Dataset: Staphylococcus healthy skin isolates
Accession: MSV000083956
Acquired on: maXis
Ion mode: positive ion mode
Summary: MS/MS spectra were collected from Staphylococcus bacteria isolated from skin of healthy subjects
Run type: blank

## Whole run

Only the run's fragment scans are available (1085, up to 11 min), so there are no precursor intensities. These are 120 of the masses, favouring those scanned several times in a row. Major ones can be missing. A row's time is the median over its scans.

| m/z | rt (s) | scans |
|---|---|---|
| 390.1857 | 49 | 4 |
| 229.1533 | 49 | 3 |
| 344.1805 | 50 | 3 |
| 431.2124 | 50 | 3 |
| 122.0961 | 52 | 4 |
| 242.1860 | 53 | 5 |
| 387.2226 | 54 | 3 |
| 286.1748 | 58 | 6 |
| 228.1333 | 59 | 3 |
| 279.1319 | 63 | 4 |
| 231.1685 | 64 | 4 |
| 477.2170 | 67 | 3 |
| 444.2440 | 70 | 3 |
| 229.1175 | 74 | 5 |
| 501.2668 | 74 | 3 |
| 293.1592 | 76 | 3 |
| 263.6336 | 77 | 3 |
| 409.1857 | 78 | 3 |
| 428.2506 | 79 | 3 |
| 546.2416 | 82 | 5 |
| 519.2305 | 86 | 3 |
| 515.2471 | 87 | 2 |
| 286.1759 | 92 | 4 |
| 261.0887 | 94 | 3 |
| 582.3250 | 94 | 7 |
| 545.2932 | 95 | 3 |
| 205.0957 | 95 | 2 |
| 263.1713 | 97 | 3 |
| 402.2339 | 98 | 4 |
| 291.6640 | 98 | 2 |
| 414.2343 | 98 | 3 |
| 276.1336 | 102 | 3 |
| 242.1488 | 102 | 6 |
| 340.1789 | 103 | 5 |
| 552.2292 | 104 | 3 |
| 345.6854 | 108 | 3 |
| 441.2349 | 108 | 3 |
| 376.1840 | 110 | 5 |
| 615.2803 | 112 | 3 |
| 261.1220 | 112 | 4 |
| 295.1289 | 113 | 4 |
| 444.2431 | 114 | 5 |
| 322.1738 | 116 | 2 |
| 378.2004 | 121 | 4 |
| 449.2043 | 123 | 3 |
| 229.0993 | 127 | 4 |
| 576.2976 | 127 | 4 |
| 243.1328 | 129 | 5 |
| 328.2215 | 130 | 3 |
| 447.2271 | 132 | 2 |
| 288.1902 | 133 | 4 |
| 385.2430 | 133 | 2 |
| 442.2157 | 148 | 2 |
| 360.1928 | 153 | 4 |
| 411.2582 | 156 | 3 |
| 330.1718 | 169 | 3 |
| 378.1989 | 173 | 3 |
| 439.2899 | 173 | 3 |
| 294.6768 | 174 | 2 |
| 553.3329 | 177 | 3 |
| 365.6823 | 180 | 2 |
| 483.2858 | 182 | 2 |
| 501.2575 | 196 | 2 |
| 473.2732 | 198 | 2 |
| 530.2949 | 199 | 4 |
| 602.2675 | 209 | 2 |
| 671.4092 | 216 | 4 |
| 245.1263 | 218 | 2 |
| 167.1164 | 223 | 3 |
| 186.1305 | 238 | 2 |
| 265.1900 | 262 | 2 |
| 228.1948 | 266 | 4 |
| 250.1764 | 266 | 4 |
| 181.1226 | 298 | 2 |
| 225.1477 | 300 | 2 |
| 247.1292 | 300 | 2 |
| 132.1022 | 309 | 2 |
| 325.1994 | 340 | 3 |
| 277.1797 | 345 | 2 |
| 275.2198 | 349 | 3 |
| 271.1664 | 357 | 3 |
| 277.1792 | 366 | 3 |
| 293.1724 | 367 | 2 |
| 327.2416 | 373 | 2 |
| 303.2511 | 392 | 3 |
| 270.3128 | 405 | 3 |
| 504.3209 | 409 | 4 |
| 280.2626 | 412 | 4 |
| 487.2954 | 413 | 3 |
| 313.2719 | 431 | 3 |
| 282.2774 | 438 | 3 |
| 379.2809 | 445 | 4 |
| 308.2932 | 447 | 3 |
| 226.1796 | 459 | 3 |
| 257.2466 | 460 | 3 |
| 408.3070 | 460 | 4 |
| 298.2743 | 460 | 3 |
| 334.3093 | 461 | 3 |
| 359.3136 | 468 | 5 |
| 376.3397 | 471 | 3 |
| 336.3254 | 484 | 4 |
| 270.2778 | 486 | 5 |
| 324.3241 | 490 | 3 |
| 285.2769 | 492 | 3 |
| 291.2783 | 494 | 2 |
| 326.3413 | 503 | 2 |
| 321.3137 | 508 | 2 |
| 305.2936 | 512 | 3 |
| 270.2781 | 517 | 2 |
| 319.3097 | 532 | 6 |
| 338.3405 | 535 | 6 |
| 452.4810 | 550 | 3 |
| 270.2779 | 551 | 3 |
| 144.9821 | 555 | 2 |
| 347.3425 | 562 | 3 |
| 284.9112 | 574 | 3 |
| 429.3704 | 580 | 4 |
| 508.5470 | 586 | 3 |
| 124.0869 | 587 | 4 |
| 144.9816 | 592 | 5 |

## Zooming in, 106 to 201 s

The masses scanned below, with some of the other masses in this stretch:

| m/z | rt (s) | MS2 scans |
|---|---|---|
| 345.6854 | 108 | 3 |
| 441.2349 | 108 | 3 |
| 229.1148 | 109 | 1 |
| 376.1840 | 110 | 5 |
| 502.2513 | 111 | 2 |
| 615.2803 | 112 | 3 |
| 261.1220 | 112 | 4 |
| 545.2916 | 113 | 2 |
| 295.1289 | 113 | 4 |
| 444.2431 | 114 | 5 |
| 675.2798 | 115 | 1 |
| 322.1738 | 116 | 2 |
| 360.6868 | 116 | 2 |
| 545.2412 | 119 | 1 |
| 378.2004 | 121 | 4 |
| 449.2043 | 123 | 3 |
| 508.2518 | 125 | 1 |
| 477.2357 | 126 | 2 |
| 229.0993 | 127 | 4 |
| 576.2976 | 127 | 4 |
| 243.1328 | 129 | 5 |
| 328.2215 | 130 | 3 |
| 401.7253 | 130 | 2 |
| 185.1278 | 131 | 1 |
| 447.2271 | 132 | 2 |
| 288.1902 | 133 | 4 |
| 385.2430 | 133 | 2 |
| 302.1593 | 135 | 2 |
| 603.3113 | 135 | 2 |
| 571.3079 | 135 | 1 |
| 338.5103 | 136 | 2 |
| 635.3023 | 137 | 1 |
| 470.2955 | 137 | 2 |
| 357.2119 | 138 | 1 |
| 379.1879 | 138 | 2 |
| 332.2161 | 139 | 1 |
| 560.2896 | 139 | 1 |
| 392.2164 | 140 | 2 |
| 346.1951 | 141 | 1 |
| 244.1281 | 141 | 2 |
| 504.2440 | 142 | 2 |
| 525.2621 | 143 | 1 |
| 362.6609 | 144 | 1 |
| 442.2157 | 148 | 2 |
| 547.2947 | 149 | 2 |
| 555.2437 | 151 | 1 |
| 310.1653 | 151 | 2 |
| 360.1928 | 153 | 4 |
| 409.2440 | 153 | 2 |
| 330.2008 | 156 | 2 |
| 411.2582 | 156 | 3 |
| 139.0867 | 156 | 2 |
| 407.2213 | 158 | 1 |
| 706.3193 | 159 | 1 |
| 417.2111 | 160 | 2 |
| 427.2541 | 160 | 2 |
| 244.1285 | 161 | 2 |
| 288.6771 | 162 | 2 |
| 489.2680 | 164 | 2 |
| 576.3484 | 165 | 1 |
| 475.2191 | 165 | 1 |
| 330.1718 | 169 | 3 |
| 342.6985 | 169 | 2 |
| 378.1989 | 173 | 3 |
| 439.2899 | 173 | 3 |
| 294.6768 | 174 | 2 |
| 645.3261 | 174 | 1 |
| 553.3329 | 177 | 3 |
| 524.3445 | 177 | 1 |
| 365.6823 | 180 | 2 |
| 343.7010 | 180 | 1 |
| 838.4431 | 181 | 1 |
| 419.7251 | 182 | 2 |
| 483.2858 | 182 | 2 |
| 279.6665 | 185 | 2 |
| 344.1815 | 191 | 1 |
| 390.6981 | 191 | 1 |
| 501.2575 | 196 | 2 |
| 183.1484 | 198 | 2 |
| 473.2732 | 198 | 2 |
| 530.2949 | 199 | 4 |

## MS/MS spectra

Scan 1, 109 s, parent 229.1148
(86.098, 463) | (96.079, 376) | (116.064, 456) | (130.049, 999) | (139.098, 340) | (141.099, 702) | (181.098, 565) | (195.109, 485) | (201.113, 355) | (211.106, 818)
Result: Precursor loses H2O to 211.106. Low-mass fragments fit 86.098 C5H12N+.

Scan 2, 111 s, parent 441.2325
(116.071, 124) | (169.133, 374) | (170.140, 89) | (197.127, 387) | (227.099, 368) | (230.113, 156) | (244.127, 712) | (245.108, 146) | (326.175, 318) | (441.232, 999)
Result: Likely formula C20H32N4O7 ([M+H]+, ion C20H33N4O7+). (p = 0.94).
Peak assignments:
- 441.232 C20H33N4O7+ precursor
- 245.108 C5H17N4O7+
- 244.127 C10H18N3O4+
- 230.113 C9H16N3O4+
- 227.099 C5H15N4O6+
- 197.127 C10H17N2O2+
- 169.133 C9H17N2O+
- 116.071 C5H10NO2+
Structure candidates for C20H32N4O7 [M+H]+, most likely first:
- CC(C)C(NC(=O)C1CCCN1)C(=O)NC(CCC(=O)O)C(=O)N1CCCC1C(=O)O (in silico): 0.14
- other: 0.86

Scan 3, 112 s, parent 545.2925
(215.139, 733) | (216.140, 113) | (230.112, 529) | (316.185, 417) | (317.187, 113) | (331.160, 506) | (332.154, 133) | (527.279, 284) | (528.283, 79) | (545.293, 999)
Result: Likely formula C23H40N6O9 ([M+H]+, ion C23H41N6O9+). (p = 0.95).
Peak assignments:
- 545.293 C23H41N6O9+ precursor
- 527.279 C23H39N6O8+
- 332.154 C12H22N5O6+
- 215.139 C10H19N2O3+
Structure candidates for C23H40N6O9 [M+H]+, most likely first:
- CC(C)C(NC(=O)C1CCCN1C(=O)C(NC(=O)C(CCC(N)=O)NC(=O)C(N)C(C)O)C(C)O)C(=O)O (in silico): 0.22
- other: 0.78

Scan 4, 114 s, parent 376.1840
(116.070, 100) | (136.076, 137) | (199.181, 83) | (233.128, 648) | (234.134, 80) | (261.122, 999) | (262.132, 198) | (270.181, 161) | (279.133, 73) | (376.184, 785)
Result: Likely formula C19H25N3O5 ([M+H]+, ion C19H26N3O5+). (p = 0.91).
Peak assignments:
- 376.184 C19H26N3O5+ precursor
- 279.133 C14H19N2O4+
- 262.132 C17H16N3+
- 261.122 C14H17N2O3+
- 234.134 C10H20NO5+
- 233.128 C13H17N2O2+
- 136.076 C8H10NO+
- 116.070 C5H10NO2+
Structure candidates for C19H25N3O5 [M+H]+, most likely first:
- Pro-Tyr-Pro, O=C(NC(Cc1ccc(O)cc1)C(=O)N1CCCC1C(=O)O)C1CCCN1: 0.34
- NC(Cc1ccc(OC(=O)C2CCCN2)cc1)C(=O)OC(=O)C1CCCN1: 0.18
- Tyr-Pro-Pro, NC(Cc1ccc(O)cc1)C(=O)N1CCCC1C(=O)N1CCCC1C(=O)O: 0.03
- other: 0.45

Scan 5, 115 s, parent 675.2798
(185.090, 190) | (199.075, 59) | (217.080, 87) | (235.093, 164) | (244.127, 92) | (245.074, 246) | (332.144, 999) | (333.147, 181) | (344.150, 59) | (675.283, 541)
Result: Likely formula C27H42N6O14 ([M+H]+, ion C27H43N6O14+). (p = 0.94).
Peak assignments:
- 675.283 C27H43N6O14+ precursor
- 199.075 C13H11O2+

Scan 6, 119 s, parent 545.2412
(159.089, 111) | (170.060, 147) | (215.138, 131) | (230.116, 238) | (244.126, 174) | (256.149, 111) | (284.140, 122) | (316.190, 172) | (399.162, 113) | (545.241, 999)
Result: Formula candidates: C33H34N2NaO4+, score 0.52; C27H37N4O6S+, score 0.21; C23H37N4O11+, score 0.15. Top candidate: [M+Na]+ of C33H34N2O4. If C33H34N2NaO4+: fragments: 399.162 C26H23O4+, 256.149 C11H23NNaO4+, 170.060 C11H8NO+, 159.089 C8H12N2Na+.

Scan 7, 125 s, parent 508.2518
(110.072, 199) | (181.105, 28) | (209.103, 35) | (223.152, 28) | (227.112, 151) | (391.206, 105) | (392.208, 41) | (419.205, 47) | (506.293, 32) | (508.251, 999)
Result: Formula candidates: C19H43NO12P+, score 0.13.

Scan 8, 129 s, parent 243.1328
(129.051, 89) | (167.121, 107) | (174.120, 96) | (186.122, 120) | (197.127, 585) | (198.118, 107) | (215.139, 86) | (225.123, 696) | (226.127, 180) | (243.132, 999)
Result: Composition C11H19N2O4+; not identified further. (p = 0.95).
Peak assignments:
- 243.132 C11H19N2O4+ precursor
- 225.123 C11H17N2O3+
- 215.139 C10H19N2O3+
- 197.127 C10H17N2O2+

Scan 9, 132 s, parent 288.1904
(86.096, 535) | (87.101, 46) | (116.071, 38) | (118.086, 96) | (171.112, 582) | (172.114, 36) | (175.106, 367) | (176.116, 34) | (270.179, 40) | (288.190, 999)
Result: Likely formula C13H25N3O4 ([M+H]+, ion C13H26N3O4+). (p = 0.97).
Peak assignments:
- 288.190 C13H26N3O4+ precursor
- 270.179 C13H24N3O3+
- 175.106 C7H15N2O3+
- 171.112 C8H15N2O2+
- 118.086 C5H12NO2+
- 116.071 C5H10NO2+
- 86.096 C5H12N+
Structure candidates for C13H25N3O4 [M+H]+, most likely first:
- Leu-Gly-Val, CC(C)CC(N)C(=O)NCC(=O)NC(C(=O)O)C(C)C: 0.28
- Ile-Gly-Val, CCC(C)C(N)C(=O)NCC(=O)NC(C(=O)O)C(C)C: 0.17
- other: 0.55

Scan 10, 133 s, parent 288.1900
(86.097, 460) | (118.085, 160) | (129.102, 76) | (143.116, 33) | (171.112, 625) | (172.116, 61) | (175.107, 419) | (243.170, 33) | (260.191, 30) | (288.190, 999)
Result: Likely formula C13H25N3O4 ([M+H]+, ion C13H26N3O4+). (p = 0.97).
Peak assignments:
- 288.190 C13H26N3O4+ precursor
- 243.170 C12H23N2O3+
- 175.107 C7H15N2O3+
- 171.112 C8H15N2O2+
- 143.116 C7H15N2O+
- 129.102 C6H13N2O+
- 118.085 C5H12NO2+
- 86.097 C5H12N+
Structure candidates for C13H25N3O4 [M+H]+, most likely first:
- Leu-Gly-Val, CC(C)CC(N)C(=O)NCC(=O)NC(C(=O)O)C(C)C: 0.28
- Ile-Gly-Val, CCC(C)C(N)C(=O)NCC(=O)NC(C(=O)O)C(C)C: 0.17
- other: 0.55

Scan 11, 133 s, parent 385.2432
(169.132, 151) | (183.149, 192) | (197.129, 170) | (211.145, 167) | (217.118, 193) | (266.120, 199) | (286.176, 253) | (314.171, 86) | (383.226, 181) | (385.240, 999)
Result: Likely formula C18H32N4O5 ([M+H]+, ion C18H33N4O5+). (p = 0.94).
Peak assignments:
- 385.240 C18H33N4O5+ precursor
- 314.171 C14H24N3O5+
- 286.176 C13H24N3O4+
- 217.118 C9H17N2O4+
- 211.145 C11H19N2O2+
- 197.129 C10H17N2O2+
- 183.149 C10H19N2O+
- 169.132 C9H17N2O+

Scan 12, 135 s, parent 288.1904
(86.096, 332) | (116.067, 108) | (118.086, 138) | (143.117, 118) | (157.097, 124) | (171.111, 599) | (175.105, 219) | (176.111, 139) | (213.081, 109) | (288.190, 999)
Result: Likely formula C13H25N3O4 ([M+H]+, ion C13H26N3O4+). (p = 0.94).
Peak assignments:
- 288.190 C13H26N3O4+ precursor
- 171.111 C8H15N2O2+
- 157.097 C7H13N2O2+
- 143.117 C7H15N2O+
- 118.086 C5H12NO2+
- 86.096 C5H12N+
Structure candidates for C13H25N3O4 [M+H]+, most likely first:
- Ile-Gly-Val, CCC(C)C(N)C(=O)NCC(=O)NC(C(=O)O)C(C)C: 0.05
- Leu-Gly-Val, CC(C)CC(N)C(=O)NCC(=O)NC(C(=O)O)C(C)C: 0.05
- other: 0.90

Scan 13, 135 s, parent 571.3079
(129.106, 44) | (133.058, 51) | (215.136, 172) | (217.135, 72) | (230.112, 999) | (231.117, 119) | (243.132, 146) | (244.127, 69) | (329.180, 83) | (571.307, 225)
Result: Likely formula C25H42N6O9 ([M+H]+, ion C25H43N6O9+). A better scan would help confirm this. (p = 0.71).
Peak assignments:
- 571.307 C25H43N6O9+ precursor
- 230.112 C9H16N3O4+
- 217.135 C13H17N2O+
Structure candidates for C25H42N6O9 [M+H]+, most likely first:
- CCC(C)C(NC(=O)C(N)CCC(=O)O)C(=O)NC(C(=O)N1CCCC1C(=O)NC(CC(N)=O)C(=O)O)C(C)C: 0.10
- other: 0.90

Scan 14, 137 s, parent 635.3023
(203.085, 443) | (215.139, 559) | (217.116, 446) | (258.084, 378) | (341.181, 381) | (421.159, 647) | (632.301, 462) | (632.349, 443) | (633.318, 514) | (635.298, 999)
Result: Likely formula C29H42N6O10 ([M+H]+, ion C29H43N6O10+). A better scan would help confirm this. (p = 0.75).
Peak assignments:
- 635.298 C29H43N6O10+ precursor
- 215.139 C10H19N2O3+
- 203.085 C16H11+
Structure candidates for C29H42N6O10 [M+H]+, most likely first:
- CC(C)C(NC(=O)C1CCCN1C(=O)C(CCC(=O)O)NC(=O)C(CCC(N)=O)NC(=O)C(N)Cc1ccc(O)cc1)C(=O)O (in silico): 0.15
- other: 0.85

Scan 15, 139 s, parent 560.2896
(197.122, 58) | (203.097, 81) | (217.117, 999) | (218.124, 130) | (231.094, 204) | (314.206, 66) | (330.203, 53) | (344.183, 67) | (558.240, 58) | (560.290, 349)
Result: Likely formula C24H41N5O10 ([M+H]+, ion C24H42N5O10+). (p = 0.92). Class: Polypeptides.
Peak assignments:
- 560.290 C24H42N5O10+ precursor
- 344.183 C15H26N3O6+
- 231.094 C4H15N4O7+
- 218.124 C7H16N5O3+
Structure candidates for C24H41N5O10 [M+H]+, most likely first:
- CCC(C)C(NC(=O)C(CCC(=O)O)NC(=O)C(N)C(C)O)C(=O)N1CCCC1C(=O)NC(C(=O)O)C(C)O (in silico): 0.12
- CC(C)CC(NC(=O)C(CCC(=O)O)NC(=O)C(N)C(C)O)C(=O)N1CCCC1C(=O)NC(C(=O)O)C(C)O (in silico): 0.07
- other: 0.81

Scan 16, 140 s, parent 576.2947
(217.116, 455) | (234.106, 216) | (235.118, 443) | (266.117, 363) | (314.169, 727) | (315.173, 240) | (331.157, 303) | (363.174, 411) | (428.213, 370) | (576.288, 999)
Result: Formula candidates: C27H47NO10P+, score 0.12.

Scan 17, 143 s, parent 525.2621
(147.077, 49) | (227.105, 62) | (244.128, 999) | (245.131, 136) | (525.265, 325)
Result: Composition C23H37N6O8+; not identified further. (p = 0.93). Class: Polypeptides.
Peak assignments:
- 525.265 C23H37N6O8+ precursor
- 244.128 C10H18N3O4+
- 147.077 C5H11N2O3+

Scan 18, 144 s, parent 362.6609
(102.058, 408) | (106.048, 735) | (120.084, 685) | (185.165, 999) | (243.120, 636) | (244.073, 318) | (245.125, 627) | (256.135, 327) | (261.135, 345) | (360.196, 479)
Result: Low-mass fragments fit 106.048 C3H8NO3+.

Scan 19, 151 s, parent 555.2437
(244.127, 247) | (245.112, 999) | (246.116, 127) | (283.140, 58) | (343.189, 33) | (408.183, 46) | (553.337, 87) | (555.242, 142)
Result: Likely formula C28H34N4O8 ([M+H]+, ion C28H35N4O8+). (p = 0.94).
Peak assignments:
- 555.242 C28H35N4O8+ precursor
- 245.112 C10H17N2O5+
- 244.127 C10H18N3O4+
Structure candidates for C28H34N4O8 [M+H]+, most likely first:
- NC(Cc1ccccc1)C(=O)NC(Cc1ccc(O)cc1)C(=O)N1CCCC1C(=O)NC(CCC(=O)O)C(=O)O (in silico): 0.20
- NC(Cc1ccc(O)cc1)C(=O)NC(Cc1ccccc1)C(=O)N1CCCC1C(=O)NC(CCC(=O)O)C(=O)O (in silico): 0.03
- other: 0.77

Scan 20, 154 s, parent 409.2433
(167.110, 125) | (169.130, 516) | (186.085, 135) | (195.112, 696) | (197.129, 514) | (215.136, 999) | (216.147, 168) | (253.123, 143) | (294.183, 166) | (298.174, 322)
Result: Likely formula C20H32N4O5 ([M+H]+, ion C20H33N4O5+). A better scan would help confirm this. (p = 0.90).
Peak assignments:
- 298.174 C14H24N3O4+
- 294.183 C15H24N3O3+
- 253.123 C17H17O2+
- 197.129 C10H17N2O2+
- 195.112 C10H15N2O2+
- 186.085 C7H12N3O3+

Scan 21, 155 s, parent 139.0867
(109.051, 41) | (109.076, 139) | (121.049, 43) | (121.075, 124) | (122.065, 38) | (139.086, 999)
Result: Likely formula C7H10N2O ([M+H]+, ion C7H11N2O+). (p = 0.90).
Peak assignments:
- 139.086 C7H11N2O+ precursor
- 121.075 C7H9N2+
- 109.076 C6H9N2+
Structure candidates for C7H10N2O [M+H]+, most likely first:
- (3,4-diaminophenyl)methanol, Nc1ccc(CO)cc1N: 0.28
- (1-ethenyl-5-methylpyrazol-4-yl)methanol, C=Cn1ncc(CO)c1C: 0.07
- (3-amino-2-methyl-4-pyridinyl)methanol, Cc1nccc(CO)c1N: 0.05
- other: 0.60

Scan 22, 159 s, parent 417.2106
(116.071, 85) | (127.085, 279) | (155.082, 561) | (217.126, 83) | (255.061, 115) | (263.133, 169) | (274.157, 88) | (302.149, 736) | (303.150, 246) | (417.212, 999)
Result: Likely formula C21H28N4O5 ([M+H]+, ion C21H29N4O5+). (p = 0.95).
Peak assignments:
- 417.212 C21H29N4O5+ precursor
- 302.149 C16H20N3O3+
- 263.133 C9H19N4O5+
- 155.082 C7H11N2O2+
- 127.085 C6H11N2O+
- 116.071 C5H10NO2+
Structure candidates for C21H28N4O5 [M+H]+, most likely first:
- NCC(=O)N1CCCC1C(=O)NC(Cc1ccccc1)C(=O)N1CCCC1C(=O)O (in silico): 0.16
- other: 0.84

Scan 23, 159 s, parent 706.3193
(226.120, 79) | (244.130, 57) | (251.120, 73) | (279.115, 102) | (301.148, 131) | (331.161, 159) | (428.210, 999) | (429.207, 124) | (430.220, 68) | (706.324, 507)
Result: Likely formula C32H47N7O9S ([M+H]+, ion C32H48N7O9S+). (p = 0.91). Class: Polypeptides.
Structure candidates for C32H47N7O9S [M+H]+, most likely first:
- CSCCC(N)C(=O)NC(Cc1ccccc1)C(=O)N1CCCC1C(=O)N1CCCC1C(=O)NC(CCC(N)=O)C(=O)NC(CO)C(=O)O (in silico): 0.21
- other: 0.79

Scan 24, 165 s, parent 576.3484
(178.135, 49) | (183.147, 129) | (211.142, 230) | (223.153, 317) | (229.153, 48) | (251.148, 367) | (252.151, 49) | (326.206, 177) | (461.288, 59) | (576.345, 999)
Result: Likely formula C28H45N7O6 ([M+H]+, ion C28H46N7O6+). (p = 0.99). Class: Polypeptides.
Peak assignments:
- 576.345 C28H46N7O6+ precursor
- 229.153 C11H21N2O3+
- 178.135 C10H16N3+
Structure candidates for C28H45N7O6 [M+H]+, most likely first:
- CC(C)CC(NC(=O)C1CCCN1C(=O)C(CC(C)C)NC(=O)C(N)Cc1cnc[nH]1)C(=O)N1CCCC1C(=O)O: 0.13
- CCC(C)C(NC(=O)C1CCCN1C(=O)C(NC(=O)C(N)Cc1cnc[nH]1)C(C)CC)C(=O)N1CCCC1C(=O)O (in silico): 0.04
- CCC(C)C(NC(=O)C(N)Cc1cnc[nH]1)C(=O)N1CCCC1C(=O)NC(CC(C)C)C(=O)N1CCCC1C(=O)O (in silico): 0.03
- other: 0.80

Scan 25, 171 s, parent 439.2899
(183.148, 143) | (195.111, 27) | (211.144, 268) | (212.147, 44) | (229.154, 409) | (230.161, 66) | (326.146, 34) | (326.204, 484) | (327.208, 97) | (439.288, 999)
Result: Likely formula C22H38N4O5 ([M+H]+, ion C22H39N4O5+). (p = 0.96).
Peak assignments:
- 439.288 C22H39N4O5+ precursor
- 326.204 C16H28N3O4+
- 229.154 C11H21N2O3+
- 211.144 C11H19N2O2+
- 195.111 C10H15N2O2+
- 183.148 C10H19N2O+
Structure candidates for C22H38N4O5 [M+H]+, most likely first:
- CC(C)CC(N)C(=O)N1CCCC1C(=O)N1CCCC1C(=O)NC(CC(C)C)C(=O)O: 0.09
- CCC(C)C(N)C(=O)N1CCCC1C(=O)N1CCCC1C(=O)NC(CC(C)C)C(=O)O (in silico): 0.07
- CCC(C)C(NC(=O)C1CCCN1C(=O)C1CCCN1C(=O)C(N)CC(C)C)C(=O)O (in silico): 0.04
- CCC(C)C(N)C(=O)N1CCCC1C(=O)N1CCCC1C(=O)NC(C(=O)O)C(C)CC (in silico): 0.04
- other: 0.76

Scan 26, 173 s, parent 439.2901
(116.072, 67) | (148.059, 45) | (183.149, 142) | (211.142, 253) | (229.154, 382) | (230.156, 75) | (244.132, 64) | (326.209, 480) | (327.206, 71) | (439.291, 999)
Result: Likely formula C22H38N4O5 ([M+H]+, ion C22H39N4O5+). (p = 0.94).
Peak assignments:
- 439.291 C22H39N4O5+ precursor
- 229.154 C11H21N2O3+
- 211.142 C11H19N2O2+
- 183.149 C10H19N2O+
- 116.072 C5H10NO2+
Structure candidates for C22H38N4O5 [M+H]+, most likely first:
- CC(C)CC(N)C(=O)N1CCCC1C(=O)N1CCCC1C(=O)NC(CC(C)C)C(=O)O: 0.09
- CCC(C)C(N)C(=O)N1CCCC1C(=O)N1CCCC1C(=O)NC(CC(C)C)C(=O)O (in silico): 0.07
- CCC(C)C(NC(=O)C1CCCN1C(=O)C1CCCN1C(=O)C(N)CC(C)C)C(=O)O (in silico): 0.04
- CCC(C)C(N)C(=O)N1CCCC1C(=O)N1CCCC1C(=O)NC(C(=O)O)C(C)CC (in silico): 0.04
- other: 0.76

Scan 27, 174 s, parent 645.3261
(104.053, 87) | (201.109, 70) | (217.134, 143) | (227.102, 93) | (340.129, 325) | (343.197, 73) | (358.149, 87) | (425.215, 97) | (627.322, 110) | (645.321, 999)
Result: Best ion formula, uncertain: C28H49N6O9S+. (p = 0.57).
Peak assignments:
- 645.321 C28H49N6O9S+ precursor
- 627.322 C28H47N6O8S+
- 217.134 C13H17N2O+
- 201.109 C6H13N6O2+
- 104.053 C4H10NS+
Structure candidates for C28H48N6O9S [M+H]+, most likely first:
- CCC(C)C(NC(=O)C(CCSC)NC(=O)C1CCCN1C(=O)C(N)CCC(=O)O)C(=O)NCC(=O)NC(C(=O)O)C(C)C: 0.38
- other: 0.62

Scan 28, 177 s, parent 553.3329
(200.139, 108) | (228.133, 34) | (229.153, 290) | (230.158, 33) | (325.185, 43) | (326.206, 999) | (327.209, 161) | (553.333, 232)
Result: Likely formula C26H44N6O7 ([M+H]+, ion C26H45N6O7+). (p = 0.98).
Peak assignments:
- 553.333 C26H45N6O7+ precursor
- 229.153 C11H21N2O3+
- 200.139 C9H18N3O2+

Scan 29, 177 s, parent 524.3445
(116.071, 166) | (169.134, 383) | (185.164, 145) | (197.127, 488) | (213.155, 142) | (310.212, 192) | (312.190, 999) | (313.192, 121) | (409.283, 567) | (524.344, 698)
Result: Likely formula C26H45N5O6 ([M+H]+, ion C26H46N5O6+). (p = 0.94).
Peak assignments:
- 524.344 C26H46N5O6+ precursor
- 310.212 C16H28N3O3+
- 197.127 C10H17N2O2+
- 185.164 C10H21N2O+
- 169.134 C9H17N2O+
- 116.071 C5H10NO2+
Structure candidates for C26H45N5O6 [M+H]+, most likely first:
- CC(C)CC(NC(=O)C(N)C(C)C)C(=O)N1CCCC1C(=O)NC(C(=O)N1CCCC1C(=O)O)C(C)C: 0.45
- CCC(C)C(NC(=O)C(N)C(C)C)C(=O)N1CCCC1C(=O)NC(C(=O)N1CCCC1C(=O)O)C(C)C (in silico): 0.05
- other: 0.50

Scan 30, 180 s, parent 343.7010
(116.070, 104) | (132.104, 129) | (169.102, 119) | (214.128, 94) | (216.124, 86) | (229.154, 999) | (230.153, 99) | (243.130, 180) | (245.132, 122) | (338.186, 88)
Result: Low-mass fragments fit 116.070 C5H10NO2+.

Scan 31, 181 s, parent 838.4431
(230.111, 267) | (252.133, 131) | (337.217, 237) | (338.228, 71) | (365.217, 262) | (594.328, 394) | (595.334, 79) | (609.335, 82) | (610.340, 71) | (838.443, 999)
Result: Likely formula C41H59N9O10 ([M+H]+, ion C41H60N9O10+). (p = 0.93).
Structure candidates for C41H59N9O10 [M+H]+, most likely first:
- CCC(C)C(NC(=O)C1CCCN1C(=O)CNC(=O)C1CCCN1C(=O)C(Cc1ccccc1)NC(=O)C1CCCN1)C(=O)N1CCCC1C(=O)NC(CC(N)=O)C(=O)O: 0.52
- CC(C)CC(NC(=O)C1CCCN1C(=O)CNC(=O)C1CCCN1C(=O)C(Cc1ccccc1)NC(=O)C1CCCN1)C(=O)N1CCCC1C(=O)NC(CC(N)=O)C(=O)O (in silico): 0.05
- other: 0.43

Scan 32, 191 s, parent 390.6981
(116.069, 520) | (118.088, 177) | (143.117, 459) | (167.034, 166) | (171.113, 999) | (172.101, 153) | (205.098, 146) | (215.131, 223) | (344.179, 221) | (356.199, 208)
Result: Low-mass fragments fit 118.088 C5H12NO2+, 116.069 C5H10NO2+.

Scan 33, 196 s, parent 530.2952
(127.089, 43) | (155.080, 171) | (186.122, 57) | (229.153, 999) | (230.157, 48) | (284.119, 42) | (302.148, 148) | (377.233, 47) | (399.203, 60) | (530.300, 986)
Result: Likely formula C27H39N5O6 ([M+H]+, ion C27H40N5O6+). (p = 0.95).
Peak assignments:
- 530.300 C27H40N5O6+ precursor
- 284.119 C19H14N3+
- 229.153 C11H21N2O3+
- 186.122 C8H16N3O2+
- 155.080 C7H11N2O2+
Structure candidates for C27H39N5O6 [M+H]+, most likely first:
- CCC(C)C(NC(=O)C1CCCN1C(=O)C(Cc1ccccc1)NC(=O)C1CCCN1C(=O)CN)C(=O)O: 0.45
- CC(C)CC(NC(=O)C1CCCN1C(=O)C(Cc1ccccc1)NC(=O)C1CCCN1C(=O)CN)C(=O)O: 0.14
- other: 0.41

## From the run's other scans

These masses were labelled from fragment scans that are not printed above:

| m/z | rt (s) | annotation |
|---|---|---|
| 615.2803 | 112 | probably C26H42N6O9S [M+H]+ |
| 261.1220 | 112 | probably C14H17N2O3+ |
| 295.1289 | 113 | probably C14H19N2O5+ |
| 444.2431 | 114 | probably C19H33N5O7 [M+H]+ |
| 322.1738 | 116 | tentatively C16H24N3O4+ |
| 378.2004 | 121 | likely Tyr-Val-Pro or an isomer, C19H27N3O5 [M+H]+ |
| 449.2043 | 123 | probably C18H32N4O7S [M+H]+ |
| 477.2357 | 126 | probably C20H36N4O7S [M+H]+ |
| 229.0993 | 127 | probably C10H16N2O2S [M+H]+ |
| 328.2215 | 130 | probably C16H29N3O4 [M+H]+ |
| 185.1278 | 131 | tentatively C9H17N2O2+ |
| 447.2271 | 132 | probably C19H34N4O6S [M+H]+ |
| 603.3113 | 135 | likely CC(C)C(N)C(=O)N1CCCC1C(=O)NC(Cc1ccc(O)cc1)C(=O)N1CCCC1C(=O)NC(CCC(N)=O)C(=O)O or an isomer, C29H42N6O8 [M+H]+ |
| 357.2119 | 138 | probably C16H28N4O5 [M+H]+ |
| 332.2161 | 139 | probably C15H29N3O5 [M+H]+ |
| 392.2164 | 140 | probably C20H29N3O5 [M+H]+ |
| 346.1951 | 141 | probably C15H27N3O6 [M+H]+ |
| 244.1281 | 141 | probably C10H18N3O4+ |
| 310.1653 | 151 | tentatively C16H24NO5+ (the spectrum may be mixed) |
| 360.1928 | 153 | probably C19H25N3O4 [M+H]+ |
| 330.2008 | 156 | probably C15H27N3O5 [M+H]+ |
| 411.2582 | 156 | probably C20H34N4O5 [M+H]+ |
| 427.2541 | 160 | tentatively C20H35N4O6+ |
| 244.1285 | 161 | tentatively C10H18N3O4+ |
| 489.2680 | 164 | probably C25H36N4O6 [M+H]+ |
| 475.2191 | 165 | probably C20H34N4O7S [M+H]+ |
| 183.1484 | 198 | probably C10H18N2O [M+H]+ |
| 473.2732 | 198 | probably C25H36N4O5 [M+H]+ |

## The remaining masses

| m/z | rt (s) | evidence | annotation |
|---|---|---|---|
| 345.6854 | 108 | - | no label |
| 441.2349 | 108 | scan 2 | probably C20H32N4O7 [M+H]+ |
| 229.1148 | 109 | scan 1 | no label |
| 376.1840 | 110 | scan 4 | probably C19H25N3O5 [M+H]+ |
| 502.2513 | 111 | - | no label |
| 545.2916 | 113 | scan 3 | probably C23H40N6O9 [M+H]+ |
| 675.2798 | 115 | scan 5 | probably C27H42N6O14 [M+H]+ |
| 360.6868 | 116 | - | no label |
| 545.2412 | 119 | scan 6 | no label |
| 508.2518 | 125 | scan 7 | no label |
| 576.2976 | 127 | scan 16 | no label |
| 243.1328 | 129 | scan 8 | C11H19N2O4+ |
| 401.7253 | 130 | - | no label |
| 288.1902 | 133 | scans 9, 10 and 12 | probably C13H25N3O4 [M+H]+ |
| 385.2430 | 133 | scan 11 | probably C18H32N4O5 [M+H]+ |
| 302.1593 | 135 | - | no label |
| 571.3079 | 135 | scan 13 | probably C25H42N6O9 [M+H]+ |
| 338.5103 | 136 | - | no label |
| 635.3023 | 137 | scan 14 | probably C29H42N6O10 [M+H]+ |
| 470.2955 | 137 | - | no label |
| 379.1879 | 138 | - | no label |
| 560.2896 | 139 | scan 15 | probably C24H41N5O10 [M+H]+ |
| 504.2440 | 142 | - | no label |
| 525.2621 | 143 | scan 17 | C23H37N6O8+ |
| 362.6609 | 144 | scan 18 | no label |
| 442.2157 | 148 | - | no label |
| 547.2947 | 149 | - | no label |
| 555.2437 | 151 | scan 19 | probably C28H34N4O8 [M+H]+ |
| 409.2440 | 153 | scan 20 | probably C20H32N4O5 [M+H]+ |
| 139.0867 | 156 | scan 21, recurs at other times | probably C7H10N2O [M+H]+ (perhaps background, or a peak's tail) |
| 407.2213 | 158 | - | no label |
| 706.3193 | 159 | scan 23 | probably C32H47N7O9S [M+H]+ |
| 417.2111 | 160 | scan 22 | probably C21H28N4O5 [M+H]+ |
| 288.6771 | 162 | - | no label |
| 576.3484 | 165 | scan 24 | probably C28H45N7O6 [M+H]+ |
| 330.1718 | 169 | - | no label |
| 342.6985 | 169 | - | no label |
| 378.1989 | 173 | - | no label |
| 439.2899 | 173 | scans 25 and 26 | probably C22H38N4O5 [M+H]+ |
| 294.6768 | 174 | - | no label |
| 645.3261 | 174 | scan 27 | tentatively C28H49N6O9S+ |
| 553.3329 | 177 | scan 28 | probably C26H44N6O7 [M+H]+ |
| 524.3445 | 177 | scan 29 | probably C26H45N5O6 [M+H]+ |
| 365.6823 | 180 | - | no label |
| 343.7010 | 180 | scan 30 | no label |
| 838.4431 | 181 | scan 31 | probably C41H59N9O10 [M+H]+ |
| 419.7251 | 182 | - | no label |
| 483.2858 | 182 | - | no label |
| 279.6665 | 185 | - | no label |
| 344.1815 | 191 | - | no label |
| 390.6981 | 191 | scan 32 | no label |
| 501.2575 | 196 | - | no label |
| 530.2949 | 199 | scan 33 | probably C27H39N5O6 [M+H]+ |